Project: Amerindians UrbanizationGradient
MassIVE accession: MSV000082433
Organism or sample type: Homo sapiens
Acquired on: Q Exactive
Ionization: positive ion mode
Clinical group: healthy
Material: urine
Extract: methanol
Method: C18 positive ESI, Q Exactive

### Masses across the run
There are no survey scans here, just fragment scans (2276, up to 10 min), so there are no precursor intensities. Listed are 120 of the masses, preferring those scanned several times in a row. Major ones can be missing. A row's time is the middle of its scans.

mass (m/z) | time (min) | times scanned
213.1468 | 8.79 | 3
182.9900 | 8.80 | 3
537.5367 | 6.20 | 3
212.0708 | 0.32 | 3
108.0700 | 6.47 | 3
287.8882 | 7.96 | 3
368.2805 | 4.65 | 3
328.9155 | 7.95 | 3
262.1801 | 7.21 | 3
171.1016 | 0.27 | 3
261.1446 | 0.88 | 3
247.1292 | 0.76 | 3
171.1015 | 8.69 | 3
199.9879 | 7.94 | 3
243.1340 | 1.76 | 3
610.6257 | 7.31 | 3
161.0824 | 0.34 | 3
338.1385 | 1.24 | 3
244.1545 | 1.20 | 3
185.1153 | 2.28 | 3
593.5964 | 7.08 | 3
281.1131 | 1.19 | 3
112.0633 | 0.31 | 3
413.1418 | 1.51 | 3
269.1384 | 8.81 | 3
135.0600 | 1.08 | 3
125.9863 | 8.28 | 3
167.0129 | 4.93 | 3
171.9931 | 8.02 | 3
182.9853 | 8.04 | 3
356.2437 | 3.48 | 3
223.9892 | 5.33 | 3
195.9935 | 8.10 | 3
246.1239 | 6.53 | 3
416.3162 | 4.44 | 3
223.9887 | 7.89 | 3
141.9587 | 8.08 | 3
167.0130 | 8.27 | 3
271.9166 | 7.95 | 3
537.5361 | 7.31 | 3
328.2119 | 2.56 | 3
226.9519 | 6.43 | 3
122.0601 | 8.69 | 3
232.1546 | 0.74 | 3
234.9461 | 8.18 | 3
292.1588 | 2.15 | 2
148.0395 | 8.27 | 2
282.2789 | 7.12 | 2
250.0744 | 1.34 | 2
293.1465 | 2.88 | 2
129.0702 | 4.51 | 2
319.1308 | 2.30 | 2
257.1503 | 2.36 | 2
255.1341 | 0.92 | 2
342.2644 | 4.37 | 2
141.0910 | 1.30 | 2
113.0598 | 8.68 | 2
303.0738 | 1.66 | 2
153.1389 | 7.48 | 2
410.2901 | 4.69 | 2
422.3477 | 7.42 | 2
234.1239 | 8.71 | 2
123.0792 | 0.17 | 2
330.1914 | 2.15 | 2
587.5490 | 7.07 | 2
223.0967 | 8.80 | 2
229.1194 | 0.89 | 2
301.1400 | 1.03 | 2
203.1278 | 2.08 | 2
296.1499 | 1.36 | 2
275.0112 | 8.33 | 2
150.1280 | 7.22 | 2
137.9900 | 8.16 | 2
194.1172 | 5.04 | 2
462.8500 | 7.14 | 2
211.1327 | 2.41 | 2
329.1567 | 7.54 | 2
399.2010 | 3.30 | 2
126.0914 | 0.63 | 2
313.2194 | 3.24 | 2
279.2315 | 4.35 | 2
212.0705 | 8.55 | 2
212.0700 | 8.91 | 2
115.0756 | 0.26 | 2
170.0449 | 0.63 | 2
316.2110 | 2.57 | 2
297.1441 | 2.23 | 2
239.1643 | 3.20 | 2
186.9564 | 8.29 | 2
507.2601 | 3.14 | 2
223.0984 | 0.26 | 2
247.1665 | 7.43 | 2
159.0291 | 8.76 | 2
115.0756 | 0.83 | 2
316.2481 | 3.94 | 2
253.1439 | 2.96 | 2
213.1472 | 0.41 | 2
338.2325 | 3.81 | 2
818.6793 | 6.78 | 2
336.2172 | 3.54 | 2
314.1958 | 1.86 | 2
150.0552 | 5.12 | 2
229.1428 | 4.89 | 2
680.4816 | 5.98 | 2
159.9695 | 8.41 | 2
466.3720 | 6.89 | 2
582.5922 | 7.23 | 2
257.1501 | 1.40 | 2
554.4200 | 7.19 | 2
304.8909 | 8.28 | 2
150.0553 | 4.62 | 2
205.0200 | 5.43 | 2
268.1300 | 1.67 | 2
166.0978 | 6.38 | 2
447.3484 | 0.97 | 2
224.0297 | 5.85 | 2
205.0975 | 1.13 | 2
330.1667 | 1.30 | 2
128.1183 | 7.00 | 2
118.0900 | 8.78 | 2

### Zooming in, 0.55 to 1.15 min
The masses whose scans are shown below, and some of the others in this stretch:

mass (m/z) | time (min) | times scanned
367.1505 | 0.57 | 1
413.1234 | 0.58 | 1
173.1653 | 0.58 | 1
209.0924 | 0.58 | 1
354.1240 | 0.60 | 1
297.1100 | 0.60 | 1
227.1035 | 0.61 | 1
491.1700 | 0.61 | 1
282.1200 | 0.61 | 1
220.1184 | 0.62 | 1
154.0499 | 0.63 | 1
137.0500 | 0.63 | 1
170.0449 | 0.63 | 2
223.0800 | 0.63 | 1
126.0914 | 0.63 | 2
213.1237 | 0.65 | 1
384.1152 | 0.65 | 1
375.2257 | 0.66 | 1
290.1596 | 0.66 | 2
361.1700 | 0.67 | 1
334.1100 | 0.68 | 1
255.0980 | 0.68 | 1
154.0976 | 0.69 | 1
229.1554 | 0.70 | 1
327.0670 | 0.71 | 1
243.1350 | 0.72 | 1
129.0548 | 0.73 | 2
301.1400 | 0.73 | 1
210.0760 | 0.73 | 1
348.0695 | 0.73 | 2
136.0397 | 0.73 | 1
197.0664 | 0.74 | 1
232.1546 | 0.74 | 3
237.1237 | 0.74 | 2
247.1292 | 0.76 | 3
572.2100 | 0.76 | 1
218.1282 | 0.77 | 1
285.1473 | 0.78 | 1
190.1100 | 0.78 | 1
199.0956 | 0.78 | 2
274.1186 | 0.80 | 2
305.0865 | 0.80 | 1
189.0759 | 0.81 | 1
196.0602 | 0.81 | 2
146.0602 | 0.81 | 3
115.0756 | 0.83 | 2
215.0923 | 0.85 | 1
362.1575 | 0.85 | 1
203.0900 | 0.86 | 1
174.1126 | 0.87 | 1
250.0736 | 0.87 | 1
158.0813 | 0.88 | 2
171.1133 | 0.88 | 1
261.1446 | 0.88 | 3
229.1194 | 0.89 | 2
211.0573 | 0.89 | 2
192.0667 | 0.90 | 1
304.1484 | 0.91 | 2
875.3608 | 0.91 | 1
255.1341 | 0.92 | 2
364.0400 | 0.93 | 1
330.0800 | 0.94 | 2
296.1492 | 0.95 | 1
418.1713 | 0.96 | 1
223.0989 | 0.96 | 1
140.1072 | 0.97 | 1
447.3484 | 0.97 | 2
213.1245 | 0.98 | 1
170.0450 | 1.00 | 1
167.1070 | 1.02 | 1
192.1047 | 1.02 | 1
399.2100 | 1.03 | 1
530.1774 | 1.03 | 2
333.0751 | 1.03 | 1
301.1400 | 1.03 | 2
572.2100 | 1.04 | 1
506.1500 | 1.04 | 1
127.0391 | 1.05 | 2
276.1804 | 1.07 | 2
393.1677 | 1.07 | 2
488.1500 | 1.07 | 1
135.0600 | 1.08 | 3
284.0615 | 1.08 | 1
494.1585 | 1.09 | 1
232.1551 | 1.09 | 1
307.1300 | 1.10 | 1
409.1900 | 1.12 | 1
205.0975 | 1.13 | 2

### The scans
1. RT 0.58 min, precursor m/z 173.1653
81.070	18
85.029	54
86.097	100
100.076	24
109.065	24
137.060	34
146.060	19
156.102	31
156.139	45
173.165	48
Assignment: C9H21N2O+; most likely C9H20N2O as [M+H]+. No structure assigned.

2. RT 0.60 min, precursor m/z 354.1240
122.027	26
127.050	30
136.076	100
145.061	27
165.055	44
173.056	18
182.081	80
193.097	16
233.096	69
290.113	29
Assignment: Fragments with one fitting formula: 173.056 C6H9N2O4+, 145.061 C5H9N2O3+, 136.076 C8H10NO+, 127.050 C5H7N2O2+. Candidate ion formulas, none certain: C14H20N5O4S+, score 0.10.

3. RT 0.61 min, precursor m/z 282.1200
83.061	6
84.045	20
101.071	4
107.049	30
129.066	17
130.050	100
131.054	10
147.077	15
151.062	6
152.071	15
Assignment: C11H16N5O4+; most likely C11H15N5O4 as [M+H]+. No structure assigned. A better scan would help confirm this.
Peak assignments: 83.061 C4H7N2+ | 84.045 C4H6NO+ | 101.071 C4H9N2O+ | 107.049 C7H7O+ | 129.066 C5H9N2O2+ | 130.050 C5H8NO3+ | 147.077 C5H11N2O3+ | 151.062 C6H7N4O+ | 152.071 C8H10NO2+

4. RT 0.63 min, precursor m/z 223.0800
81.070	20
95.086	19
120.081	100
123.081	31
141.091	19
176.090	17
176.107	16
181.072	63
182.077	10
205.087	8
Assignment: Fragments with one fitting formula: 123.081 C8H11O+, 95.086 C7H11+, 81.070 C6H9+.

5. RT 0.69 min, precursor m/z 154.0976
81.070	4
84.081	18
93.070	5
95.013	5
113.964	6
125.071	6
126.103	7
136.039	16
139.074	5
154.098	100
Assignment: C7H12N3O+; most likely C7H11N3O as [M+H]+. No structure assigned.

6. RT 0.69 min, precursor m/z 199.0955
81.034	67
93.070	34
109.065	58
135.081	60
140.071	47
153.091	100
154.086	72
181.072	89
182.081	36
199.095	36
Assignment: Best ion formula, uncertain: C10H15O4+. A better scan would help confirm this.
Ranked candidates for C10H14O4 [M+H]+: Stagonolide d, CC1OC(=O)CCC(O)C=CC2OC12 0.11 | CC1OC(=O)C2=C(O)CCCC2C1O 0.07 | none of these 0.82
Peak assignments: 81.034 C5H5O+ | 93.070 C7H9+ | 109.065 C7H9O+ (loss of C3H6O3) | 135.081 C9H11O+ (loss of CH2O2 + H2O) | 153.091 C9H13O2+ (loss of CH2O2) | 199.095 precursor

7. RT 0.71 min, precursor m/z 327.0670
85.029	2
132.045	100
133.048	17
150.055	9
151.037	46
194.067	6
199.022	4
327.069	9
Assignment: Best ion formula, uncertain: C12H16NaO9+. A better scan would help confirm this. Some main peaks are unassigned, so the spectrum may be mixed.

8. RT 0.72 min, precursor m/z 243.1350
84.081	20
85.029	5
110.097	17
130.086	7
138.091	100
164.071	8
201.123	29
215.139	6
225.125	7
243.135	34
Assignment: C11H19N2O4+; most likely C11H18N2O4 as [M+H]+. No structure assigned. A better scan would help confirm this.
Peak assignments: 84.081 C5H10N+ | 85.029 C4H5O2+ | 110.097 C7H12N+ | 130.086 C6H12NO2+ | 138.091 C8H12NO+ | 164.071 C9H10NO2+ | 201.123 C9H17N2O3+ (loss of C2H2O) | 215.139 C10H19N2O3+ (loss of CO) | 243.135 precursor

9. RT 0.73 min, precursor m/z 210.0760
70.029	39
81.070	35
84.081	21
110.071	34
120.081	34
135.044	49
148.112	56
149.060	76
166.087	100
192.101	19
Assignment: C10H12NO4+; most likely C10H11NO4 as [M+H]+. No structure assigned.
Peak assignments: 70.029 C3H4NO+ | 81.070 C6H9+ | 120.081 C8H10N+ (loss of C2H2O4) | 135.044 C8H7O2+ (loss of C2H5NO2) | 149.060 C9H9O2+ (loss of CH3NO2) | 166.087 C9H12NO2+ (loss of CO2)

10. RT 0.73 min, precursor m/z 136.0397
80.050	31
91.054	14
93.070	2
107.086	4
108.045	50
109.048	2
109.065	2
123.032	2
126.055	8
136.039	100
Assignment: Tentatively 5-Aminosalicylic acid, Nc1ccc(O)c(C(=O)O)c1 (C7H7NO3, [M+H-H2O]+). Class: Benzene and substituted derivatives.
Ranked candidates for C7H7NO3 [M+H-H2O]+: 5-Aminosalicylic acid, Nc1ccc(O)c(C(=O)O)c1 0.65 | 3-Hydroxyanthranilic acid, Nc1c(O)cccc1C(=O)O 0.06 | 3-aminosalicylic acid, Nc1cccc(C(=O)O)c1O 0.04 | none of these 0.25
Peak assignments: 80.050 C5H6N+ (loss of C2O2) | 108.045 C6H6NO+ (loss of CO) | 136.039 precursor

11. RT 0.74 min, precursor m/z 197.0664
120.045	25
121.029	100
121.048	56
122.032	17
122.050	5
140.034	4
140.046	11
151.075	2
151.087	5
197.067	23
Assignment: C7H9N4O3+; most likely C7H8N4O3 as [M+H]+. No structure assigned.

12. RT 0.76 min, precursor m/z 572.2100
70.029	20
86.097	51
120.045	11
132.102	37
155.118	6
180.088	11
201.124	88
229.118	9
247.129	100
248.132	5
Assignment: Fragments with one fitting formula: 155.118 C8H15N2O+, 132.102 C6H14NO2+, 86.097 C5H12N+, 70.029 C3H4NO+. Candidate ion formulas, none certain: C25H38N3O8S2+, score 0.11.

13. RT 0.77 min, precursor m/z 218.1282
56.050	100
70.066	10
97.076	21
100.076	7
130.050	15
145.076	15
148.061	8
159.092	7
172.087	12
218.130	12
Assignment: [M+H]+ of C12H15N3O, probably Noramidopyrine, CNc1c(C)n(C)n(-c2ccccc2)c1=O.
Ranked candidates for C12H15N3O [M+H]+: Noramidopyrine, CNc1c(C)n(C)n(-c2ccccc2)c1=O 0.75 | none of these 0.25
Peak assignments: 56.050 C3H6N+ | 70.066 C4H8N+ | 97.076 C5H9N2+ | 100.076 C5H10NO+ | 145.076 C9H9N2+ (loss of C3H7NO) | 159.092 C10H11N2+ (loss of C2H5NO) | 172.087 C10H10N3+ (loss of C2H6O) | 218.130 precursor

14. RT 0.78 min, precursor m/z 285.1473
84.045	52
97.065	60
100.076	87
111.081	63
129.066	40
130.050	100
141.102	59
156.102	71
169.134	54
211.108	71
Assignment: Candidate ion formulas, none certain: C10H25N2O5S+, score 0.66. If right, neutral C10H24N2O5S, [M+H]+. If C10H25N2O5S+: peaks explained: 169.134 C9H17N2O+, 156.102 C8H14NO2+, 141.102 C7H13N2O+, 130.050 C5H8NO3+, 129.066 C5H9N2O2+, 111.081 C7H11O+, 100.076 C5H10NO+, 97.065 C6H9O+, 84.045 C4H6NO+.

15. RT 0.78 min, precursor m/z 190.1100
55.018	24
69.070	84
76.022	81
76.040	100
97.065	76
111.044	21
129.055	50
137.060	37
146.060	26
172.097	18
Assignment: Fragments with one fitting formula: 69.070 C5H9+.

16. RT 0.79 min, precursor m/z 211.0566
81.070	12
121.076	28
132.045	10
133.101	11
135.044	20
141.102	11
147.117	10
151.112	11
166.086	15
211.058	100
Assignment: Fragments with one fitting formula: 81.070 C6H9+.

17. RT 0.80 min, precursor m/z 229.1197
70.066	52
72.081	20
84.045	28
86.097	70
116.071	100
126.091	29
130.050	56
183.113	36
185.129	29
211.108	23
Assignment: C10H17N2O4+; most likely C10H16N2O4 as [M+H]+. No structure assigned. Class: Carboxylic acids and derivatives. A better scan would help confirm this.
Peak assignments: 70.066 C4H8N+ | 72.081 C4H10N+ | 84.045 C4H6NO+ | 86.097 C5H12N+ | 116.071 C5H10NO2+ | 126.091 C7H12NO+ | 130.050 C5H8NO3+ (loss of C5H9NO) | 183.113 C9H15N2O2+ (loss of CH2O2) | 185.129 C9H17N2O2+ (loss of CO2) | 211.108 C10H15N2O3+ (loss of H2O)

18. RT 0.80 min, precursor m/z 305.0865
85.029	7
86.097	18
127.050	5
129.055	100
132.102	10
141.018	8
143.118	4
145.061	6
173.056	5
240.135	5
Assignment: Losses from the precursor: C6H8O6 to 129.055. Fragments with one fitting formula: 145.061 C5H9N2O3+, 129.055 C6H9O3+, 86.097 C5H12N+, 85.029 C4H5O2+.

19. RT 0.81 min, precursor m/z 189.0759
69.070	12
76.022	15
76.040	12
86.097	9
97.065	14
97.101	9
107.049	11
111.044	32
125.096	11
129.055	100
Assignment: C8H13O5+; most likely C8H12O5 as [M+H]+. No structure assigned.
Peak assignments: 69.070 C5H9+ | 97.065 C6H9O+ (loss of C2H4O4) | 107.049 C7H7O+ | 111.044 C6H7O2+ (loss of C2H6O3) | 129.055 C6H9O3+ (loss of C2H4O2)

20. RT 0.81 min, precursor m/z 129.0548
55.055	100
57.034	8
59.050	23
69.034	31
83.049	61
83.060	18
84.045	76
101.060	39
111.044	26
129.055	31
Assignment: C6H9O3+; most likely C6H8O3 as [M+H]+. No structure assigned. Class: Lactones.
Ranked candidates for C6H8O3 [M+H]+: Oxepane-2,7-dione, O=C1CCCCC(=O)O1 0.14 | none of these 0.86
Peak assignments: 55.055 C4H7+ (loss of C2H2O3) | 57.034 C3H5O+ (loss of C3H4O2) | 59.050 C3H7O+ (loss of C3H2O2) | 69.034 C4H5O+ (loss of C2H4O2) | 83.049 C5H7O+ (loss of CH2O2) | 101.060 C5H9O2+ (loss of CO) | 111.044 C6H7O2+ (loss of H2O) | 129.055 precursor

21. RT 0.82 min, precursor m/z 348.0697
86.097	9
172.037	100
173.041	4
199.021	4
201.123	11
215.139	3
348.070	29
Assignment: C14H15NNaO8+; most likely C14H15NO8 as [M+Na]+. No structure assigned. Class: Organooxygen compounds.
Ranked candidates for C14H15NO8 [M+Na]+: Dihyroxy-1H-indole glucuronide I, O=C(O)C1OC(Oc2cc3[nH]ccc3cc2O)C(O)C(O)C1O 0.08 | O=C1Nc2ccccc2C1OC1OC(C(=O)O)C(O)C(O)C1O (in silico) 0.05 | none of these 0.87
Peak assignments: 172.037 C8H7NNaO2+ | 199.021 C6H8NaO6+ | 348.070 precursor

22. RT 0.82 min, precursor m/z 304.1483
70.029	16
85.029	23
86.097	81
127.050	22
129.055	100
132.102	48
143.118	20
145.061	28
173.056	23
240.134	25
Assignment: Fragments with one fitting formula: 143.118 C7H15N2O+, 132.102 C6H14NO2+, 86.097 C5H12N+, 85.029 C4H5O2+, 70.029 C3H4NO+.

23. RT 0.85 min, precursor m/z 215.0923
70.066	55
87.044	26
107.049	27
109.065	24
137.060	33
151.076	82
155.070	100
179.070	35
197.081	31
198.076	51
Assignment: Losses from the precursor: H2O to 197.081, 2 H2O to 179.070, C2H4O2 to 155.070, CH2O2 + H2O to 151.076. Fragments with one fitting formula: 155.070 C8H11O3+, 109.065 C7H9O+, 107.049 C7H7O+, 87.044 C4H7O2+, 70.066 C4H8N+.

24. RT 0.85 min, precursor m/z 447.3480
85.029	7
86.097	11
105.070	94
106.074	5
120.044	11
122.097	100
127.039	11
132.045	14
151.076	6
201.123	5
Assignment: Fragments with one fitting formula: 127.039 C6H7O3+, 122.097 C8H12N+, 105.070 C8H9+, 86.097 C5H12N+, 85.029 C4H5O2+.

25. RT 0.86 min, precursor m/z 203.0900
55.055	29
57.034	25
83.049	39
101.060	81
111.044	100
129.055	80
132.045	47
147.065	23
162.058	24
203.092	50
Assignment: Fragments with one fitting formula: 129.055 C6H9O3+, 111.044 C6H7O2+, 101.060 C5H9O2+, 83.049 C5H7O+, 57.034 C3H5O+, 55.055 C4H7+.

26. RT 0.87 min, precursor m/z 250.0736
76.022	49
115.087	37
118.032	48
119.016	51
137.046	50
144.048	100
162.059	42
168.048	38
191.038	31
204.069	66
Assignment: C9H16NO5S+; most likely C9H15NO5S as [M+H]+. No structure assigned. Class: Carboxylic acids and derivatives.
Peak assignments: 76.022 C2H6NS+ | 118.032 C4H8NOS+ | 119.016 C4H7O2S+ | 144.048 C6H10NOS+ | 162.059 C6H12NO2S+ (loss of C3H4O3) | 168.048 C8H10NOS+ | 191.038 C7H11O4S+ (loss of C2H5NO) | 204.069 C8H14NO3S+ (loss of CH2O2)

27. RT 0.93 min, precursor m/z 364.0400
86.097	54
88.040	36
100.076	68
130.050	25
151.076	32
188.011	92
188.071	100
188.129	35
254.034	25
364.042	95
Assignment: Fragments with one fitting formula: 130.050 C5H8NO3+, 88.040 C3H6NO2+, 86.097 C5H12N+.

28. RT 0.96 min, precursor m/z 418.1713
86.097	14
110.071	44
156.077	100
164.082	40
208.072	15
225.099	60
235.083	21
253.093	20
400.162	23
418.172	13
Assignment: [M+H]+ of C19H23N5O6; a weak lead is NC(CC(=O)O)C(=O)NC(Cc1cnc[nH]1)C(=O)NC(Cc1ccccc1)C(=O)O or something close to it.
Ranked candidates for C19H23N5O6 [M+H]+: NC(CC(=O)O)C(=O)NC(Cc1cnc[nH]1)C(=O)NC(Cc1ccccc1)C(=O)O 0.26 | none of these 0.74
Peak assignments: 86.097 C5H12N+ | 110.071 C5H8N3+ | 156.077 C6H10N3O2+ | 164.082 C8H10N3O+ | 208.072 C9H10N3O3+ | 225.099 C9H13N4O3+ | 235.083 C10H11N4O3+ | 253.093 C10H13N4O4+ | 400.162 C19H22N5O5+ (loss of H2O) | 418.172 precursor

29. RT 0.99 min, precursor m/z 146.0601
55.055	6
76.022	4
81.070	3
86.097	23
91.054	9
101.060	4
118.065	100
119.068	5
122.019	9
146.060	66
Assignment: Ion formula C9H8NO+; adduct and structure open. A better scan would help confirm this.
Peak assignments: 91.054 C7H7+ (loss of C2HNO) | 118.065 C8H8N+ (loss of CO) | 146.060 precursor

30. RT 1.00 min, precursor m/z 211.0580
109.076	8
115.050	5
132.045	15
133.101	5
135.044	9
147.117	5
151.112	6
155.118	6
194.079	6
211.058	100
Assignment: Fragments with one fitting formula: 115.050 C4H7N2O2+.

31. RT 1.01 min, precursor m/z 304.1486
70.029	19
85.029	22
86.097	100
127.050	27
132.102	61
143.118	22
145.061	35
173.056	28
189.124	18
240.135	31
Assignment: Fragments with one fitting formula: 173.056 C6H9N2O4+, 145.061 C5H9N2O3+, 143.118 C7H15N2O+, 132.102 C6H14NO2+, 127.050 C5H7N2O2+, 86.097 C5H12N+, 85.029 C4H5O2+, 70.029 C3H4NO+.

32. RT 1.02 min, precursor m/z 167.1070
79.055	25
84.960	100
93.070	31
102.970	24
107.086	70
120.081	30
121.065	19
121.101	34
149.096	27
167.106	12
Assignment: Losses from the precursor: H2O to 149.096, CH2O2 to 121.101, C2H6O to 121.065, C2H4O2 to 107.086. Fragments with one fitting formula: 149.096 C10H13O+, 121.101 C9H13+, 121.065 C8H9O+, 120.081 C8H10N+, 107.086 C8H11+, 93.070 C7H9+, 79.055 C6H7+.

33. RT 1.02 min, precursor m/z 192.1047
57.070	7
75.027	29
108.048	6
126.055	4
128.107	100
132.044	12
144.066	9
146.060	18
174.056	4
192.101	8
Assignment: C8H18NO2S+; most likely C8H17NO2S as [M+H]+. No structure assigned.
Peak assignments: 57.070 C4H9+ | 75.027 C3H7S+ | 108.048 C3H10NOS+ (loss of C5H8O) | 128.107 C7H14NO+ (loss of CH4OS)

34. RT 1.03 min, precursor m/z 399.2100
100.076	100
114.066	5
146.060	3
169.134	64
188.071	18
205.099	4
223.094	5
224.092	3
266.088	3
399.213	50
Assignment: Fragments with one fitting formula: 169.134 C9H17N2O+, 100.076 C5H10NO+. Candidate ion formulas, none certain: C15H27N8O5+, score 0.10.

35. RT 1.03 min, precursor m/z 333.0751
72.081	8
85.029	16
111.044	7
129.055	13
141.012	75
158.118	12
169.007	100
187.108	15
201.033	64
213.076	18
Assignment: [M+H]+ of C12H16N2O7S, probably COC(=O)Cc1cn(C2OC(CO)C(O)C2O)c(=S)[nH]c1=O. Class: Pyrimidine nucleosides.
Ranked candidates: COC(=O)Cc1cn(C2OC(CO)C(O)C2O)c(=S)[nH]c1=O as [M+H]+ 0.73 | COC(=O)CSc1[nH]c(=O)cc[n+]1C1OC(CO)C(O)C1O as [M+H]+ 0.04 | none of these 0.23
Peak assignments: 72.081 C4H10N+ | 85.029 C4H5O2+ | 111.044 C6H7O2+ | 129.055 C6H9O3+ | 141.012 C5H5N2OS+ | 169.007 C6H5N2O2S+ | 187.108 C8H15N2O3+ | 201.033 C7H9N2O3S+ (*n1cc(CC(=O)OC)c(=O)[nH]c1=S) | 213.076 C10H13O5+

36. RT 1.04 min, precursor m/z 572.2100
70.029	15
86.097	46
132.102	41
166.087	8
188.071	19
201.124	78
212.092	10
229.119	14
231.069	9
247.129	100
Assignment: Fragments with one fitting formula: 132.102 C6H14NO2+, 86.097 C5H12N+, 70.029 C3H4NO+. Candidate ion formulas, none certain: C25H38N3O8S2+, score 0.09.

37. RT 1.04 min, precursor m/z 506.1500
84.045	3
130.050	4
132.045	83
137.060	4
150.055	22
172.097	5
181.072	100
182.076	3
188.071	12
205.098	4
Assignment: Best ion formula, uncertain: C21H24N5O10+.
Ranked candidates for C21H23N5O10 [M+H]+: Cn1c(=O)c2c(ncn2CNc2ccccc2C(=O)OC2OC(C(=O)O)C(O)C(O)C2O)n(C)c1=O (in silico) 0.16 | none of these 0.84
Peak assignments: 132.045 C8H6NO+ | 150.055 C8H8NO2+ | 172.097 C8H14NO3+ | 181.072 C7H9N4O2+ | 188.071 C11H10NO2+

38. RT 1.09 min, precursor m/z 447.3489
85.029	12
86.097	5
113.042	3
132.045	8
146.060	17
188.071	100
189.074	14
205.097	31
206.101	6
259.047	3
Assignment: Best ion formula, uncertain: C28H47O4+. A better scan would help confirm this. Some main peaks are unassigned, so the spectrum may be mixed.

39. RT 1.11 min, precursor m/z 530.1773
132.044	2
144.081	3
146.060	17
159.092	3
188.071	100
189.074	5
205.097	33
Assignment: Candidate ion formulas, none certain: C25H28N3O10+, score 0.10.

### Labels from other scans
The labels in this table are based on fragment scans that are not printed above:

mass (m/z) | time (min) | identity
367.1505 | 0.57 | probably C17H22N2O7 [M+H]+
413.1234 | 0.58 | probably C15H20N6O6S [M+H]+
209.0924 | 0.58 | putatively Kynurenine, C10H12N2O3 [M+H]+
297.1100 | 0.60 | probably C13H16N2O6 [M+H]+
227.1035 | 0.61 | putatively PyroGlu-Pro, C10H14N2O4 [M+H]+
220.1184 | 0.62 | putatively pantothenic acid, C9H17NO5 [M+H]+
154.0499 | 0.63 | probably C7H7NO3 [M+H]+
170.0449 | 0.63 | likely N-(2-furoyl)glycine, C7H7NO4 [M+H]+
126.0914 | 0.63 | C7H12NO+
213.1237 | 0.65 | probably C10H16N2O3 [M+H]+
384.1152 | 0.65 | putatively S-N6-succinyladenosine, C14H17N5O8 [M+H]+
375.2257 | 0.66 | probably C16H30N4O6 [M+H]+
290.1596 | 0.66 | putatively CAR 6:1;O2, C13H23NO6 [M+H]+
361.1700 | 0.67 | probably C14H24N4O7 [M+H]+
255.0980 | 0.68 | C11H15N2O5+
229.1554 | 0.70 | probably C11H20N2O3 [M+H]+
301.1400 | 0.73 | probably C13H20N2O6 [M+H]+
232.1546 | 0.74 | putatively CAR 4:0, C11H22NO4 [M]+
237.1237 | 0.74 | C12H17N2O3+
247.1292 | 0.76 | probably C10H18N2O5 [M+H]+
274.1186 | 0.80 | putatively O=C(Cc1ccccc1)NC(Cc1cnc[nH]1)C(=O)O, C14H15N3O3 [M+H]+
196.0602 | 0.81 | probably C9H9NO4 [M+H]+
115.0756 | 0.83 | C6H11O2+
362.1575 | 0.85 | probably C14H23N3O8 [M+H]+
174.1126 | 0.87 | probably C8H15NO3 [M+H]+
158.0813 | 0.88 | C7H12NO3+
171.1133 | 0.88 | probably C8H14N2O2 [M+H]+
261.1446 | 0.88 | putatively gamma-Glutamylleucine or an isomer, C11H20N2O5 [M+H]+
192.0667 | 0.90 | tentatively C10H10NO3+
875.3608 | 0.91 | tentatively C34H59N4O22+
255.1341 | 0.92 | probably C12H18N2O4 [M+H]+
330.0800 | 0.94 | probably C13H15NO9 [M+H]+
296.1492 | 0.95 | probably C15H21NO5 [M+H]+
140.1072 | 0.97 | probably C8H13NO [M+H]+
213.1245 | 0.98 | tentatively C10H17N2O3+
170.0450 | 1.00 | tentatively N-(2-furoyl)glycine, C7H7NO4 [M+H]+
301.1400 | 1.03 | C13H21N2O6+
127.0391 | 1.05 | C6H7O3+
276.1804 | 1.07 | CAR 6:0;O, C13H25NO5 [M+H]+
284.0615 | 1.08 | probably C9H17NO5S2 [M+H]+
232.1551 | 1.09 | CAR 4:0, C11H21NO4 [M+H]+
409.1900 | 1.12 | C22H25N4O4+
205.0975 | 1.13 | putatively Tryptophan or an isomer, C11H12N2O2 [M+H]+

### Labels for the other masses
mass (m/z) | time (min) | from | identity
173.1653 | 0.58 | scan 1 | probably C9H20N2O [M+H]+
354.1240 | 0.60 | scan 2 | no label
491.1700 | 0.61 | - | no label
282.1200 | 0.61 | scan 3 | probably C11H15N5O4 [M+H]+
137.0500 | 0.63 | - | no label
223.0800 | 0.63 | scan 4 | no label
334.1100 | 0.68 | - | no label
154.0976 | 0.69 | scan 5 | probably C7H11N3O [M+H]+
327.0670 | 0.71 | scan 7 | tentatively C12H16NaO9+ (the spectrum may be mixed)
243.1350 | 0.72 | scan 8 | probably C11H18N2O4 [M+H]+
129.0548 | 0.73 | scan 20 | probably C6H8O3 [M+H]+
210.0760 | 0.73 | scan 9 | probably C10H11NO4 [M+H]+
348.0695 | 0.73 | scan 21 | probably C14H15NO8 [M+Na]+
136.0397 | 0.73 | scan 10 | tentatively 5-Aminosalicylic acid, C7H7NO3 [M+H-H2O]+
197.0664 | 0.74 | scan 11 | probably C7H8N4O3 [M+H]+
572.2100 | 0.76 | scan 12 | no label
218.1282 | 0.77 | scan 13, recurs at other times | likely Noramidopyrine, C12H15N3O [M+H]+ (perhaps background, or a peak's tail)
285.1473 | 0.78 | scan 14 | no label
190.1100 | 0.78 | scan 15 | no label
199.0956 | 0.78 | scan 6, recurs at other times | tentatively C10H15O4+ (perhaps background, or a peak's tail)
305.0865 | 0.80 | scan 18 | no label
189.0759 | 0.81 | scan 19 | probably C8H12O5 [M+H]+
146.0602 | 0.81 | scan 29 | probably C9H8NO+
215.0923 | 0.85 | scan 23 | no label
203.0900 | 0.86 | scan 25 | no label
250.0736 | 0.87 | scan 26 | probably C9H15NO5S [M+H]+
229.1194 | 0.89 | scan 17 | probably C10H16N2O4 [M+H]+
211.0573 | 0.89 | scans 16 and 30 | no label
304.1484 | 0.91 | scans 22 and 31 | no label
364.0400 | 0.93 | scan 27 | no label
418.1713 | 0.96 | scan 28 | tentatively NC(CC(=O)O)C(=O)NC(Cc1cnc[nH]1)C(=O)NC(Cc1ccccc1)C(=O)O or an isomer, C19H23N5O6 [M+H]+
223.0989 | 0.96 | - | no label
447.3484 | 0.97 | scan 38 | tentatively C28H47O4+ (the spectrum may be mixed)
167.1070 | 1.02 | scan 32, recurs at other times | no label (perhaps background, or a peak's tail)
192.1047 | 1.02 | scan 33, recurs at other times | probably C8H17NO2S [M+H]+ (perhaps background, or a peak's tail)
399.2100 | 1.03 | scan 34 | no label
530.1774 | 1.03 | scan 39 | no label
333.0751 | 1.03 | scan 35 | likely COC(=O)Cc1cn(C2OC(CO)C(O)C2O)c(=S)[nH]c1=O, C12H16N2O7S [M+H]+
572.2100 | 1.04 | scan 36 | no label
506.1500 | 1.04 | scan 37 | tentatively C21H24N5O10+
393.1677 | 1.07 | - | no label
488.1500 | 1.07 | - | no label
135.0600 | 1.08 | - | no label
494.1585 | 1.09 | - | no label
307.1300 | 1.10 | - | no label